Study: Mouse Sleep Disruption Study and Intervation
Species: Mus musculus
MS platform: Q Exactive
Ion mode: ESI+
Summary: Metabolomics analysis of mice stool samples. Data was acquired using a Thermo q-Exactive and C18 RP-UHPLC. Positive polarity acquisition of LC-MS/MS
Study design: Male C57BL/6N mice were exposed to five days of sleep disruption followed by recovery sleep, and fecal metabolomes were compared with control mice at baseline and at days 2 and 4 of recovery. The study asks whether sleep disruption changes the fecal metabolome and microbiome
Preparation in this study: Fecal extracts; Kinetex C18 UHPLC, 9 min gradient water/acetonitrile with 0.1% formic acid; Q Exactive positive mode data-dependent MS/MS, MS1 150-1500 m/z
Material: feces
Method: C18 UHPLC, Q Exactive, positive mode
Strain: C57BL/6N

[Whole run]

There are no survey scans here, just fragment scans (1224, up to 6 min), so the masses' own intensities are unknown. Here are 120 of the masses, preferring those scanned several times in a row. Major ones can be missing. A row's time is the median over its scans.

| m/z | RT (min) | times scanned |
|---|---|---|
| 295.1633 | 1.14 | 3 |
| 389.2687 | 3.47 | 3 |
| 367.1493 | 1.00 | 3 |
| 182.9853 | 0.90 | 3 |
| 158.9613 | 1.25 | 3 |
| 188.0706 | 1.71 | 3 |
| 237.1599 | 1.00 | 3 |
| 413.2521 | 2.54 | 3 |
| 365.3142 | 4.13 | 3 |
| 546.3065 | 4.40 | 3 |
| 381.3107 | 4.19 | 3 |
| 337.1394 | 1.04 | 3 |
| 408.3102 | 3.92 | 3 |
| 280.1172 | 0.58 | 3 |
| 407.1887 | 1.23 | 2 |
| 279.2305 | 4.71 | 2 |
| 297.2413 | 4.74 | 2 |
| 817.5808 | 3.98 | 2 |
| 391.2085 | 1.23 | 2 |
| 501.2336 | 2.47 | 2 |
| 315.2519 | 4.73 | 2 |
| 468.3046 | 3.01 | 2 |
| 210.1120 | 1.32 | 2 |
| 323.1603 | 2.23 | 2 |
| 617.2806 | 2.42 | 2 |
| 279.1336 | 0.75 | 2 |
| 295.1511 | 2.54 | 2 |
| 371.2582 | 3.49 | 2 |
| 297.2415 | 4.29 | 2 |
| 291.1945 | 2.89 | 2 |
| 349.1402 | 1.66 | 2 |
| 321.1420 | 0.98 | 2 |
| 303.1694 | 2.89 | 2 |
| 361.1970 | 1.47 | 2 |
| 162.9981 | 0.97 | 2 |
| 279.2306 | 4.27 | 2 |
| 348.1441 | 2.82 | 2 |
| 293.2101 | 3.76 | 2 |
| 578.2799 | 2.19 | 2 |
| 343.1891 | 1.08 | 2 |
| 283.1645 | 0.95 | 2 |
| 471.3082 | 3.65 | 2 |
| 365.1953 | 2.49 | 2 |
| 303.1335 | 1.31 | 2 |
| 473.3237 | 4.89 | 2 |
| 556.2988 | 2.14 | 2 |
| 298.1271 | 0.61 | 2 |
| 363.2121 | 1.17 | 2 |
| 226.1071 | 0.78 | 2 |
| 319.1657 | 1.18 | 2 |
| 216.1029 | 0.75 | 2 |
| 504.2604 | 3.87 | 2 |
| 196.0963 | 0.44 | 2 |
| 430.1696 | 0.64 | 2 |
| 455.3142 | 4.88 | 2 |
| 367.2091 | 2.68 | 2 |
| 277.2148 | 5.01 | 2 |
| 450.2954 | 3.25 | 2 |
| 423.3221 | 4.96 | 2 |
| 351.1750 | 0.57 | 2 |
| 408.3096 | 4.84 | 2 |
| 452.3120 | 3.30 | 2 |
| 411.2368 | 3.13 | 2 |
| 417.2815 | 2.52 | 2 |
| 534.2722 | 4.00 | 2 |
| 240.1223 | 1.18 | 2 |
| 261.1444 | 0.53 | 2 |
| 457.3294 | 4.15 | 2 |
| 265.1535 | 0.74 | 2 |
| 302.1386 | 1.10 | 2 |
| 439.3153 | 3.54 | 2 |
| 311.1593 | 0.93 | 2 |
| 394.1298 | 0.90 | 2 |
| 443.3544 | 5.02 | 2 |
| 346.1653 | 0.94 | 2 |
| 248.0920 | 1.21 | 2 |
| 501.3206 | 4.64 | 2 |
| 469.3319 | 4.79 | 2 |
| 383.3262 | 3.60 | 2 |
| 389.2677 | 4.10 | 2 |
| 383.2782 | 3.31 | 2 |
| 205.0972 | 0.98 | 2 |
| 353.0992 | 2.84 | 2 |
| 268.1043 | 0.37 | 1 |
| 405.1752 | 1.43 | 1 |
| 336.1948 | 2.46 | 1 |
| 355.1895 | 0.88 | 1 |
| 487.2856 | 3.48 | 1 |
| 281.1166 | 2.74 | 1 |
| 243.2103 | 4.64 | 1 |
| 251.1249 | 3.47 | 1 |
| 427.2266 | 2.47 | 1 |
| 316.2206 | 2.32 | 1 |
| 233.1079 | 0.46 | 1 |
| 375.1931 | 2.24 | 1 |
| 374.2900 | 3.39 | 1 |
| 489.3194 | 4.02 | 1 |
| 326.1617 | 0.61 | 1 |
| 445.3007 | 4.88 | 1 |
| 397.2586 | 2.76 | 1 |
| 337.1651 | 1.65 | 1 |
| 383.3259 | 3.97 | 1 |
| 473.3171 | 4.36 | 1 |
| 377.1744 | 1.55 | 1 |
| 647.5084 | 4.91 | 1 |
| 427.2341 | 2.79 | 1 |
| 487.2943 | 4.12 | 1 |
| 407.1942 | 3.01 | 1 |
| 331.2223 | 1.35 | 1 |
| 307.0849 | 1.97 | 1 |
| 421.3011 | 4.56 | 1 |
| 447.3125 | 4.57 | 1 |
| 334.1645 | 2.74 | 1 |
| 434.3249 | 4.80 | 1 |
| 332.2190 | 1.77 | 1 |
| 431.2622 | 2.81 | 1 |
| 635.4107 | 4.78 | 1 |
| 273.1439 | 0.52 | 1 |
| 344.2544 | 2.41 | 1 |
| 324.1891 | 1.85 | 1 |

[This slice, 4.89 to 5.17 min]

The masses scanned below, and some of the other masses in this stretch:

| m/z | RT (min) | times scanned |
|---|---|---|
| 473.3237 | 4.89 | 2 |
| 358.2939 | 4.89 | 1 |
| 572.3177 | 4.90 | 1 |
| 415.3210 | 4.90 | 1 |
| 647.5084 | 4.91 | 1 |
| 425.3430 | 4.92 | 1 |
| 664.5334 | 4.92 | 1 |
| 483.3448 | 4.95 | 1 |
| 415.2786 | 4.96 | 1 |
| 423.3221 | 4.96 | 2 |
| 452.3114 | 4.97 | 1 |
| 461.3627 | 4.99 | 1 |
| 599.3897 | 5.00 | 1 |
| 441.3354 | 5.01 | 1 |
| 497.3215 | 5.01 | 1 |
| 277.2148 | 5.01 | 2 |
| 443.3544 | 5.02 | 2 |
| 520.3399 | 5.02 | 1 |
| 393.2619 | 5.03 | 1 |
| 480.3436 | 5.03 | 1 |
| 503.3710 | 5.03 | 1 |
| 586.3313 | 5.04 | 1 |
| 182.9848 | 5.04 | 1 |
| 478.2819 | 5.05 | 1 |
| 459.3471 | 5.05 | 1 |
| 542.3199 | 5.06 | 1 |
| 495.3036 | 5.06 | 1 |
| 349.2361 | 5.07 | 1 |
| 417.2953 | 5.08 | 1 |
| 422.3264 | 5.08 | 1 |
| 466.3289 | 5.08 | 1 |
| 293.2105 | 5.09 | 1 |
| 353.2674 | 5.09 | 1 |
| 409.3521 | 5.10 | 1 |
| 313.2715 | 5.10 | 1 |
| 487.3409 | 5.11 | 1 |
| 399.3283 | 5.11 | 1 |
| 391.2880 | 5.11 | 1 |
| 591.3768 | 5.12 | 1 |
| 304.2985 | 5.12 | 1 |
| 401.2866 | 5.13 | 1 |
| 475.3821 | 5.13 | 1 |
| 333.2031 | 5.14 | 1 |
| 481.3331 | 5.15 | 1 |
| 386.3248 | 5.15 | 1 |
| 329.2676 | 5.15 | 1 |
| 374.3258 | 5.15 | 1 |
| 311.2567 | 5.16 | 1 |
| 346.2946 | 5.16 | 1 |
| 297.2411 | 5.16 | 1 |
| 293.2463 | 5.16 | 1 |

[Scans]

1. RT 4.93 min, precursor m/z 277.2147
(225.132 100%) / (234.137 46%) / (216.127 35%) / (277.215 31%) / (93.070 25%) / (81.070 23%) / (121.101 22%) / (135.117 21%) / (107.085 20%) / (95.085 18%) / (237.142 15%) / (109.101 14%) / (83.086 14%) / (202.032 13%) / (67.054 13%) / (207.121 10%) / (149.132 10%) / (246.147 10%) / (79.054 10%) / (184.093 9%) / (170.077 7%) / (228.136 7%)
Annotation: Composition C18H29O2+; not identified further. Much of the strong signal is not assigned to this ion.

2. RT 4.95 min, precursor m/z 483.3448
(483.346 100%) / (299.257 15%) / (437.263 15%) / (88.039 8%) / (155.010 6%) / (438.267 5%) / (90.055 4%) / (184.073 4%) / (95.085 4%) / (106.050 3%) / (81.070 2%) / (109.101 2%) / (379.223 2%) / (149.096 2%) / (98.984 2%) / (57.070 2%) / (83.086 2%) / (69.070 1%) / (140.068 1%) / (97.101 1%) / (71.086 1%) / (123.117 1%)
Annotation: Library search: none. No formula scored well. Fragments with one fitting formula: 123.117 C9H15+, 109.101 C8H13+, 106.050 C3H8NO3+, 97.101 C7H13+, 95.085 C7H11+, 90.055 C3H8NO2+, 88.039 C3H6NO2+, 83.086 C6H11+, 81.070 C6H9+, 71.086 C5H11+, 69.070 C5H9+, 57.070 C4H9+.

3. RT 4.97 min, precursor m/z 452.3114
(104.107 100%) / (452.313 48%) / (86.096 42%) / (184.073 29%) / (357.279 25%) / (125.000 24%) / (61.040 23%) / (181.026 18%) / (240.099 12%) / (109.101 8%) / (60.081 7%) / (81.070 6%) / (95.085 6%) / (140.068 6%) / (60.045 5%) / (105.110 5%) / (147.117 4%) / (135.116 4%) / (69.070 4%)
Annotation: A weak lead: LPC O-14:1, C22H46NO6P, [M+H]+.
Peak assignments: 452.313 precursor; 240.099 C8H19NO5P+; 184.073 C5H15NO4P+; 181.026 C5H10O5P+; 147.117 C11H15+; 135.116 C10H15+; 125.000 C2H6O4P+; 109.101 C8H13+; 104.107 C5H14NO+; 95.085 C7H11+; 86.096 C5H12N+; 81.070 C6H9+; 69.070 C5H9+; 60.081 C3H10N+; 60.045 C2H6NO+

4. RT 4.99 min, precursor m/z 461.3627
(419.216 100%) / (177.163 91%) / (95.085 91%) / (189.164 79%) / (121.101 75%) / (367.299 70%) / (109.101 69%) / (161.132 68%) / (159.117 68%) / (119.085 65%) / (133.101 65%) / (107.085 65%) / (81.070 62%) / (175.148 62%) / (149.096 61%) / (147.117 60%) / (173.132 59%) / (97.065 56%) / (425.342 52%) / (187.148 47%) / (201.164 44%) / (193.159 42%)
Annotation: C29H49O4+; most likely C29H48O4 as [M+H]+. No structure assigned.
Peak assignments: 425.342 C29H45O2+; 367.299 C26H39O+; 201.164 C15H21+; 193.159 C13H21O+; 189.164 C14H21+; 187.148 C14H19+; 177.163 C13H21+; 175.148 C13H19+; 173.132 C13H17+; 161.132 C12H17+; 159.117 C12H15+; 149.096 C10H13O+; 147.117 C11H15+; 133.101 C10H13+; 121.101 C9H13+; 119.085 C9H11+; 109.101 C8H13+; 107.085 C8H11+; 97.065 C6H9O+; 95.085 C7H11+; 81.070 C6H9+

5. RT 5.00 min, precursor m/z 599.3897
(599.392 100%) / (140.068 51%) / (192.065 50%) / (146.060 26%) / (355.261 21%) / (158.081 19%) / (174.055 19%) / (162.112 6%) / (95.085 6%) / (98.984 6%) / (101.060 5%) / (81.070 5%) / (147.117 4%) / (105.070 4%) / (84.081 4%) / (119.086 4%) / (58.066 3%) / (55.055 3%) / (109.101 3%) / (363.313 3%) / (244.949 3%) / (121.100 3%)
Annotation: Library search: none. No formula scored well. Fragments with one fitting formula: 147.117 C11H15+, 119.086 C9H11+, 109.101 C8H13+, 105.070 C8H9+, 95.085 C7H11+, 84.081 C5H10N+, 81.070 C6H9+, 58.066 C3H8N+, 55.055 C4H7+.

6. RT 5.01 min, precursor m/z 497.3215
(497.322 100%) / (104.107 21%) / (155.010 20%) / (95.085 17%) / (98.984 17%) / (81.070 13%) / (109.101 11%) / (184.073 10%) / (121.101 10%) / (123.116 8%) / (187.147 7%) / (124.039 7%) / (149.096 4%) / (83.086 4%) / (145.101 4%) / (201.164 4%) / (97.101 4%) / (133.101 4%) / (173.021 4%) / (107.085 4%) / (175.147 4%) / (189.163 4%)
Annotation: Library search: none. No formula scored well. Fragments with one fitting formula: 145.101 C11H13+, 133.101 C10H13+, 123.116 C9H15+, 121.101 C9H13+, 109.101 C8H13+, 107.085 C8H11+, 104.107 C5H14NO+, 97.101 C7H13+, 95.085 C7H11+, 83.086 C6H11+, 81.070 C6H9+.

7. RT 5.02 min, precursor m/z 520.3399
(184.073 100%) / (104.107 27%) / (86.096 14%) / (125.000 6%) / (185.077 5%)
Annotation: Level 3: LPC 18:2 | C26H50NO7P | [M+H]+.
Peak assignments: 184.073 C5H15NO4P+; 125.000 C2H6O4P+; 104.107 C5H14NO+; 86.096 C5H12N+

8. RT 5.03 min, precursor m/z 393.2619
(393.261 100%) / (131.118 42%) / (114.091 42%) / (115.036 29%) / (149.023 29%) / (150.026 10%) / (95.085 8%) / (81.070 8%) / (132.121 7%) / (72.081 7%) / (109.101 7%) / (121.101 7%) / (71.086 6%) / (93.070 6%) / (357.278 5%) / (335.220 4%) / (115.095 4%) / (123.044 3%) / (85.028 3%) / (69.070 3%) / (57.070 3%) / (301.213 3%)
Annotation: Tentative composition C21H38NaO5+. This scan alone may not settle the call.

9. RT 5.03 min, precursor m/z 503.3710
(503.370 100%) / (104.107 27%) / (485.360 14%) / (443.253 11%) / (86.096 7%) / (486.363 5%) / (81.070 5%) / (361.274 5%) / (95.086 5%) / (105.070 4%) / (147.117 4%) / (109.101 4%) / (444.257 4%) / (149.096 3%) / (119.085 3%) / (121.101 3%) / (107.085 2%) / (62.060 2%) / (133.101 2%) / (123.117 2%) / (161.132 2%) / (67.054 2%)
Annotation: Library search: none. No formula scored well. Precursor loses H2O to 485.360. Fragments with one fitting formula: 161.132 C12H17+, 147.117 C11H15+, 133.101 C10H13+, 123.117 C9H15+, 121.101 C9H13+, 119.085 C9H11+, 109.101 C8H13+, 107.085 C8H11+, 105.070 C8H9+, 104.107 C5H14NO+, 95.086 C7H11+, 86.096 C5H12N+, 81.070 C6H9+, 67.054 C5H7+, 62.060 C2H8NO+.

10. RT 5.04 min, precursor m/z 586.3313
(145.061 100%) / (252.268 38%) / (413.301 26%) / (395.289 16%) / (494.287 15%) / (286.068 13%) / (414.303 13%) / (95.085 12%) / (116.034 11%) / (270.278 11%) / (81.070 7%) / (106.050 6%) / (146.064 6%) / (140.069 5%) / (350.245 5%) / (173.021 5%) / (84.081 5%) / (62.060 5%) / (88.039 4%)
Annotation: Tentative composition C26H53NO11P+. This scan alone may not settle the call.
Peak assignments: 494.287 C23H45NO8P+; 413.301 C20H46O6P+; 395.289 C20H44O5P+; 350.245 C17H37NO4P+; 286.068 C8H17NO8P+; 270.278 C17H36NO+; 252.268 C17H34N+; 173.021 C3H10O6P+; 116.034 C4H6NO3+; 106.050 C3H8NO3+; 95.085 C7H11+; 88.039 C3H6NO2+; 84.081 C5H10N+; 81.070 C6H9+; 62.060 C2H8NO+

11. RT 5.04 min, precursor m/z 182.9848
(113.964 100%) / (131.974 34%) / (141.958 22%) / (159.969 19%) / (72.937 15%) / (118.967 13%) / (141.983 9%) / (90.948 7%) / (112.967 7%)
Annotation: Reads as inorganic or metal-containing ion.

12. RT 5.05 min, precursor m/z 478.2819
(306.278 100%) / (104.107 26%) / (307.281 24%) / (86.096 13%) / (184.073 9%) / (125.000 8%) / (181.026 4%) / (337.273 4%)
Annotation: Tentative composition C26H40NO7+. This spectrum alone may not be enough to confirm it.
Peak assignments: 337.273 C21H37O3+; 306.278 C20H36NO+; 104.107 C5H14NO+; 86.096 C5H12N+

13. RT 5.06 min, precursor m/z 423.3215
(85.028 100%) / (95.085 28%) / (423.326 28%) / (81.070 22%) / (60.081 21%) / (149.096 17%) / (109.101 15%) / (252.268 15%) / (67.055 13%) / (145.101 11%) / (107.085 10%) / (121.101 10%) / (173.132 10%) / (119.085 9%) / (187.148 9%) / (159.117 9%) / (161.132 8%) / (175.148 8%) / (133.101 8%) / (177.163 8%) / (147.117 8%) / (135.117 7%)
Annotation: Tentative composition C29H43O2+. Another ion of the same compound would help confirm this.
Peak assignments: 423.326 precursor; 187.148 C14H19+; 177.163 C13H21+; 175.148 C13H19+; 173.132 C13H17+; 161.132 C12H17+; 159.117 C12H15+; 149.096 C10H13O+; 147.117 C11H15+; 145.101 C11H13+; 135.117 C10H15+; 133.101 C10H13+; 121.101 C9H13+; 119.085 C9H11+; 109.101 C8H13+; 107.085 C8H11+; 95.085 C7H11+; 85.028 C4H5O2+; 81.070 C6H9+; 67.055 C5H7+

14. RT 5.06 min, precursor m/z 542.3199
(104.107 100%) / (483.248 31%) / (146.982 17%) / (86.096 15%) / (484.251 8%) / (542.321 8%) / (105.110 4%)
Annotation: Appears at about the same time as scan 7, and together they fit one molecule, C26H50NO7P, as [M+H]+ there and [M+Na]+ here. The ion is then C26H50NNaO7P+.
Peak assignments: 542.321 precursor; 483.248 C23H41NaO7P+; 146.982 C2H5NaO4P+; 104.107 C5H14NO+; 86.096 C5H12N+

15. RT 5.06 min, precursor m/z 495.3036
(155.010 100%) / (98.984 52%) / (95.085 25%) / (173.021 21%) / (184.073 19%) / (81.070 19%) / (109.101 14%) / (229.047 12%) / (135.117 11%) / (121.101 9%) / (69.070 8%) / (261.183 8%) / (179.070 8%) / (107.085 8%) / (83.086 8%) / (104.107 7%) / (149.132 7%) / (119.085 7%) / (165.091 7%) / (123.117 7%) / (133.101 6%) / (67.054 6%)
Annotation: C24H48O8P+; most likely C24H47O8P as [M+H]+. No structure assigned. Likely class: Glycerophospholipids.
Peak assignments: 261.183 C17H25O2+; 229.047 C6H14O7P+; 179.070 C10H11O3+; 173.021 C3H10O6P+; 165.091 C10H13O2+; 155.010 C3H8O5P+; 149.132 C11H17+; 135.117 C10H15+; 133.101 C10H13+; 123.117 C9H15+; 121.101 C9H13+; 119.085 C9H11+; 109.101 C8H13+; 107.085 C8H11+; 98.984 H4O4P+; 95.085 C7H11+; 83.086 C6H11+; 81.070 C6H9+; 69.070 C5H9+; 67.054 C5H7+

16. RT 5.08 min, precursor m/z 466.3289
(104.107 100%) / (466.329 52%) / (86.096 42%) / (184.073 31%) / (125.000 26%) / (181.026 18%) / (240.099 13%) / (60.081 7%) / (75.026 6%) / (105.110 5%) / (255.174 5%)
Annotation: Likely the lipid LPC O-15:1 (C23H48NO6P, [M+H]+). This scan alone may not settle the call.
Peak assignments: 466.329 precursor; 255.174 C18H23O+; 240.099 C8H19NO5P+; 184.073 C5H15NO4P+; 181.026 C5H10O5P+; 125.000 C2H6O4P+; 104.107 C5H14NO+; 86.096 C5H12N+; 60.081 C3H10N+

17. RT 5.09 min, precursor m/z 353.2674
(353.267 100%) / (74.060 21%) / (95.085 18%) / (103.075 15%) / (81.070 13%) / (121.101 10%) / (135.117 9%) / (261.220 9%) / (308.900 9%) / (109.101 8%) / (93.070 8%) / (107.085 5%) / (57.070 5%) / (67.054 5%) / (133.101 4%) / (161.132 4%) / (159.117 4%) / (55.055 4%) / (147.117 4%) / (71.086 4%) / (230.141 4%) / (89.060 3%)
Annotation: Tentative composition C19H38NaO4+.
Peak assignments: 353.267 precursor; 161.132 C12H17+; 159.117 C12H15+; 147.117 C11H15+; 135.117 C10H15+; 133.101 C10H13+; 121.101 C9H13+; 109.101 C8H13+; 107.085 C8H11+; 103.075 C5H11O2+; 95.085 C7H11+; 93.070 C7H9+; 81.070 C6H9+; 71.086 C5H11+; 67.054 C5H7+; 57.070 C4H9+; 55.055 C4H7+

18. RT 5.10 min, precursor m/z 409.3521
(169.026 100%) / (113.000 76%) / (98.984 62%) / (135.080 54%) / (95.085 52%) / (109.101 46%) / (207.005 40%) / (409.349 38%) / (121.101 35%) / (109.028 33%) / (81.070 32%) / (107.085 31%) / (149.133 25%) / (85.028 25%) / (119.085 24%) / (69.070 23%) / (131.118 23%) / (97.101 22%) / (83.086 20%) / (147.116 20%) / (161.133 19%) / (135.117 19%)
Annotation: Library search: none. No formula scored well. Fragments with one fitting formula: 161.133 C12H17+, 149.133 C11H17+, 147.116 C11H15+, 135.117 C10H15+, 121.101 C9H13+, 119.085 C9H11+, 109.101 C8H13+, 107.085 C8H11+, 97.101 C7H13+, 95.085 C7H11+, 85.028 C4H5O2+, 83.086 C6H11+, 81.070 C6H9+, 69.070 C5H9+.

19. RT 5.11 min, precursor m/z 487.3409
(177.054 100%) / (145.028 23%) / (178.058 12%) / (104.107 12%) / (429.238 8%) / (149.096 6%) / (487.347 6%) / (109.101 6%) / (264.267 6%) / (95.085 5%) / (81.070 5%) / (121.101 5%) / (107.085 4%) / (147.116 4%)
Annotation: C30H47O5+; most likely C30H46O5 as [M+H]+. No structure assigned.
Peak assignments: 487.347 precursor; 177.054 C10H9O3+; 149.096 C10H13O+; 147.116 C11H15+; 145.028 C9H5O2+; 121.101 C9H13+; 109.101 C8H13+; 107.085 C8H11+; 95.085 C7H11+; 81.070 C6H9+

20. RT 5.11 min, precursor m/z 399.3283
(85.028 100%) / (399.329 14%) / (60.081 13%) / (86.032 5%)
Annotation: Tentative composition C27H43O2+. This scan alone may not settle the call.
Peak assignments: 399.329 precursor; 85.028 C4H5O2+

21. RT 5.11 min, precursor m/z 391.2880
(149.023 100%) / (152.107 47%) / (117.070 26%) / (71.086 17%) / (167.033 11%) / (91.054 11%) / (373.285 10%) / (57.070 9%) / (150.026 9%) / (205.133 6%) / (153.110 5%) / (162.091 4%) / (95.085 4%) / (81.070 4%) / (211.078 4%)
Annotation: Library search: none. No formula scored well. Fragments with one fitting formula: 117.070 C9H9+, 91.054 C7H7+, 71.086 C5H11+, 57.070 C4H9+.

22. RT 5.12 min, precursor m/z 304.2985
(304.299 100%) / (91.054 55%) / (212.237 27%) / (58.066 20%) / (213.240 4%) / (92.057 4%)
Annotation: Likely Benzododecinium, CCCCCCCCCCCC[N+](C)(C)Cc1ccccc1 or a close isomer (C21H38N, [M]+). Likely class: Benzene and substituted derivatives.
Peak assignments: 304.299 precursor; 212.237 C14H30N+; 91.054 C7H7+; 58.066 C3H8N+

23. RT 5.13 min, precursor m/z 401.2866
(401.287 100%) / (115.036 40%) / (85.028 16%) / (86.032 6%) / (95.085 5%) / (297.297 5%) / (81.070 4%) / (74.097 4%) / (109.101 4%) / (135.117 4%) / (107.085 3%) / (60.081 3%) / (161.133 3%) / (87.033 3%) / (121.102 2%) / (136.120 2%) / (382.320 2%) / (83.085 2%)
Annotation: Tentative composition C20H42NaO6+. This scan alone may not settle the call.
Peak assignments: 401.287 precursor; 161.133 C12H17+; 135.117 C10H15+; 121.102 C9H13+; 115.036 C3H8NaO3+; 109.101 C8H13+; 107.085 C8H11+; 95.085 C7H11+; 85.028 C4H5O2+; 83.085 C6H11+; 81.070 C6H9+

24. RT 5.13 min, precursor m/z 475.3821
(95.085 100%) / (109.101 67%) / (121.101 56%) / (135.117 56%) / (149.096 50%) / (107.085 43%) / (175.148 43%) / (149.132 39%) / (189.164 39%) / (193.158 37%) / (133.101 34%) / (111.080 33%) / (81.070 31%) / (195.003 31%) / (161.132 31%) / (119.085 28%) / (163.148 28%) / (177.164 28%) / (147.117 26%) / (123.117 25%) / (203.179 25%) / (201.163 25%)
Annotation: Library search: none. Candidate ion formulas, none certain: C27H55O4S+, score 0.21. Fragments with one fitting formula: 163.148 C12H19+, 161.132 C12H17+, 149.132 C11H17+, 147.117 C11H15+, 135.117 C10H15+, 133.101 C10H13+, 123.117 C9H15+, 121.101 C9H13+, 119.085 C9H11+, 109.101 C8H13+, 107.085 C8H11+, 95.085 C7H11+, 81.070 C6H9+.

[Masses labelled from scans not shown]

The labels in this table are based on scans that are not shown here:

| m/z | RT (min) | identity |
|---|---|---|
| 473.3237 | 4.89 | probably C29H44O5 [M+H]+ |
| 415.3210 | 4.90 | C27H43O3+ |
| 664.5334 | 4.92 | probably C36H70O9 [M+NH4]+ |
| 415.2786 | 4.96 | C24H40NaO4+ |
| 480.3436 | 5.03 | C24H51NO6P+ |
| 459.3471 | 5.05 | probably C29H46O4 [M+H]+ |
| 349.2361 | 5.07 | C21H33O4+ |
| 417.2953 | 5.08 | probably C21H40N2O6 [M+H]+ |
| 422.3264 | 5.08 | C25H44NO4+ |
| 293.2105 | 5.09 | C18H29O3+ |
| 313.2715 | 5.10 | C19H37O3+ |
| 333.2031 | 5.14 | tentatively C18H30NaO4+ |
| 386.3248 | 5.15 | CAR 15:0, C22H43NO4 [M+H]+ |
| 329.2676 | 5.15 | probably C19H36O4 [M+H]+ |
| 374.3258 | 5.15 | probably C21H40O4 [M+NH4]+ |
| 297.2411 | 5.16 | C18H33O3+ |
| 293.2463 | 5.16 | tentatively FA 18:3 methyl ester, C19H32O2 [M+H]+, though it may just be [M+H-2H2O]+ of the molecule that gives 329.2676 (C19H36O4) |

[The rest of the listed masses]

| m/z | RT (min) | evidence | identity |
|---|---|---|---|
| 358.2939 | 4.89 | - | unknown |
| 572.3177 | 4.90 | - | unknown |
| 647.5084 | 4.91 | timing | probably [M+H]+ of the molecule that gives 664.5334 (C36H70O9) |
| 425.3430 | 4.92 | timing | probably [M+H-2H2O]+ of the molecule that gives 461.3627 (C29H48O4) |
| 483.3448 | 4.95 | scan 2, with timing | probably [M+Na]+ of the molecule that gives 461.3627 (C29H48O4) |
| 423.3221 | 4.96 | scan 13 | tentatively C29H43O2+ |
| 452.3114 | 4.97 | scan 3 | tentatively LPC O-14:1, C22H46NO6P [M+H]+ |
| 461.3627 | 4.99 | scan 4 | probably C29H48O4 [M+H]+ |
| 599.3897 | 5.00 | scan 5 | unknown |
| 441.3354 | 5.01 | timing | probably [M+H-H2O]+ of the molecule that gives 459.3471 (C29H46O4) |
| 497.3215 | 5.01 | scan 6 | unknown |
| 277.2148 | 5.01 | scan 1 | probably C18H29O2+ (the spectrum may be mixed) |
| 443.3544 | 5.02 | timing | probably [M+H-H2O]+ of the molecule that gives 461.3627 (C29H48O4) |
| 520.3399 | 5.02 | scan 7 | LPC 18:2, C26H50NO7P [M+H]+ |
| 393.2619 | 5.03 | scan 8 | tentatively C21H38NaO5+ |
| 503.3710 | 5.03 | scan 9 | unknown |
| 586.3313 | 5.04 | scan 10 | tentatively C26H53NO11P+ |
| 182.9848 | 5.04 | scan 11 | probably an inorganic or metal-containing ion |
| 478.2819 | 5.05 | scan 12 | tentatively C26H40NO7+ |
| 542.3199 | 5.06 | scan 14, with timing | probably [M+Na]+ of the molecule that gives 520.3399 (LPC 18:2) |
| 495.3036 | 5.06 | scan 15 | probably C24H47O8P [M+H]+ |
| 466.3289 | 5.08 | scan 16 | likely LPC O-15:1, C23H48NO6P [M+H]+ |
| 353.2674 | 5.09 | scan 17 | tentatively C19H38NaO4+ |
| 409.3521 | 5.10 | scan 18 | unknown |
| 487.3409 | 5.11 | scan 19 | probably C30H46O5 [M+H]+ |
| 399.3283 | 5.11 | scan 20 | tentatively C27H43O2+ |
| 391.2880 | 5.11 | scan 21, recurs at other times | unknown (perhaps background, or a peak's tail) |
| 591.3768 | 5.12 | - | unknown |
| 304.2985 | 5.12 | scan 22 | likely Benzododecinium or an isomer, C21H38N [M]+, usually a lab contaminant |
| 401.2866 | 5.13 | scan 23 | tentatively C20H42NaO6+ |
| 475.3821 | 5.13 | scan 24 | unknown |
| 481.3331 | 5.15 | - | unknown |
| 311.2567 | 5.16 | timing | probably [M+H-H2O]+ of the molecule that gives 329.2676 (C19H36O4) |
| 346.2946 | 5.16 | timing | probably [M+NH4]+ of the molecule that gives 329.2676 (C19H36O4) |

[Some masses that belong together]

- At 4.92 min, 2 masses probably come from one molecule, C36H70O9: 664.5334 [M+NH4]+ and 647.5084 [M+H]+.
- At 4.99 min, 4 masses probably come from one molecule, C29H48O4: 461.3627 [M+H]+, 483.3448 [M+Na]+, 443.3544 [M+H-H2O]+ and 425.3430 [M+H-2H2O]+.
- At 5.02 min, 2 masses probably come from one molecule, LPC 18:2 (C26H50NO7P): 520.3399 [M+H]+ and 542.3199 [M+Na]+.
- At 5.05 min, 2 masses probably come from one molecule, C29H46O4: 459.3471 [M+H]+ and 441.3354 [M+H-H2O]+.
- At 5.15 min, 3 masses probably come from one molecule, C19H36O4: 329.2676 [M+H]+, 346.2946 [M+NH4]+ and 311.2567 [M+H-H2O]+.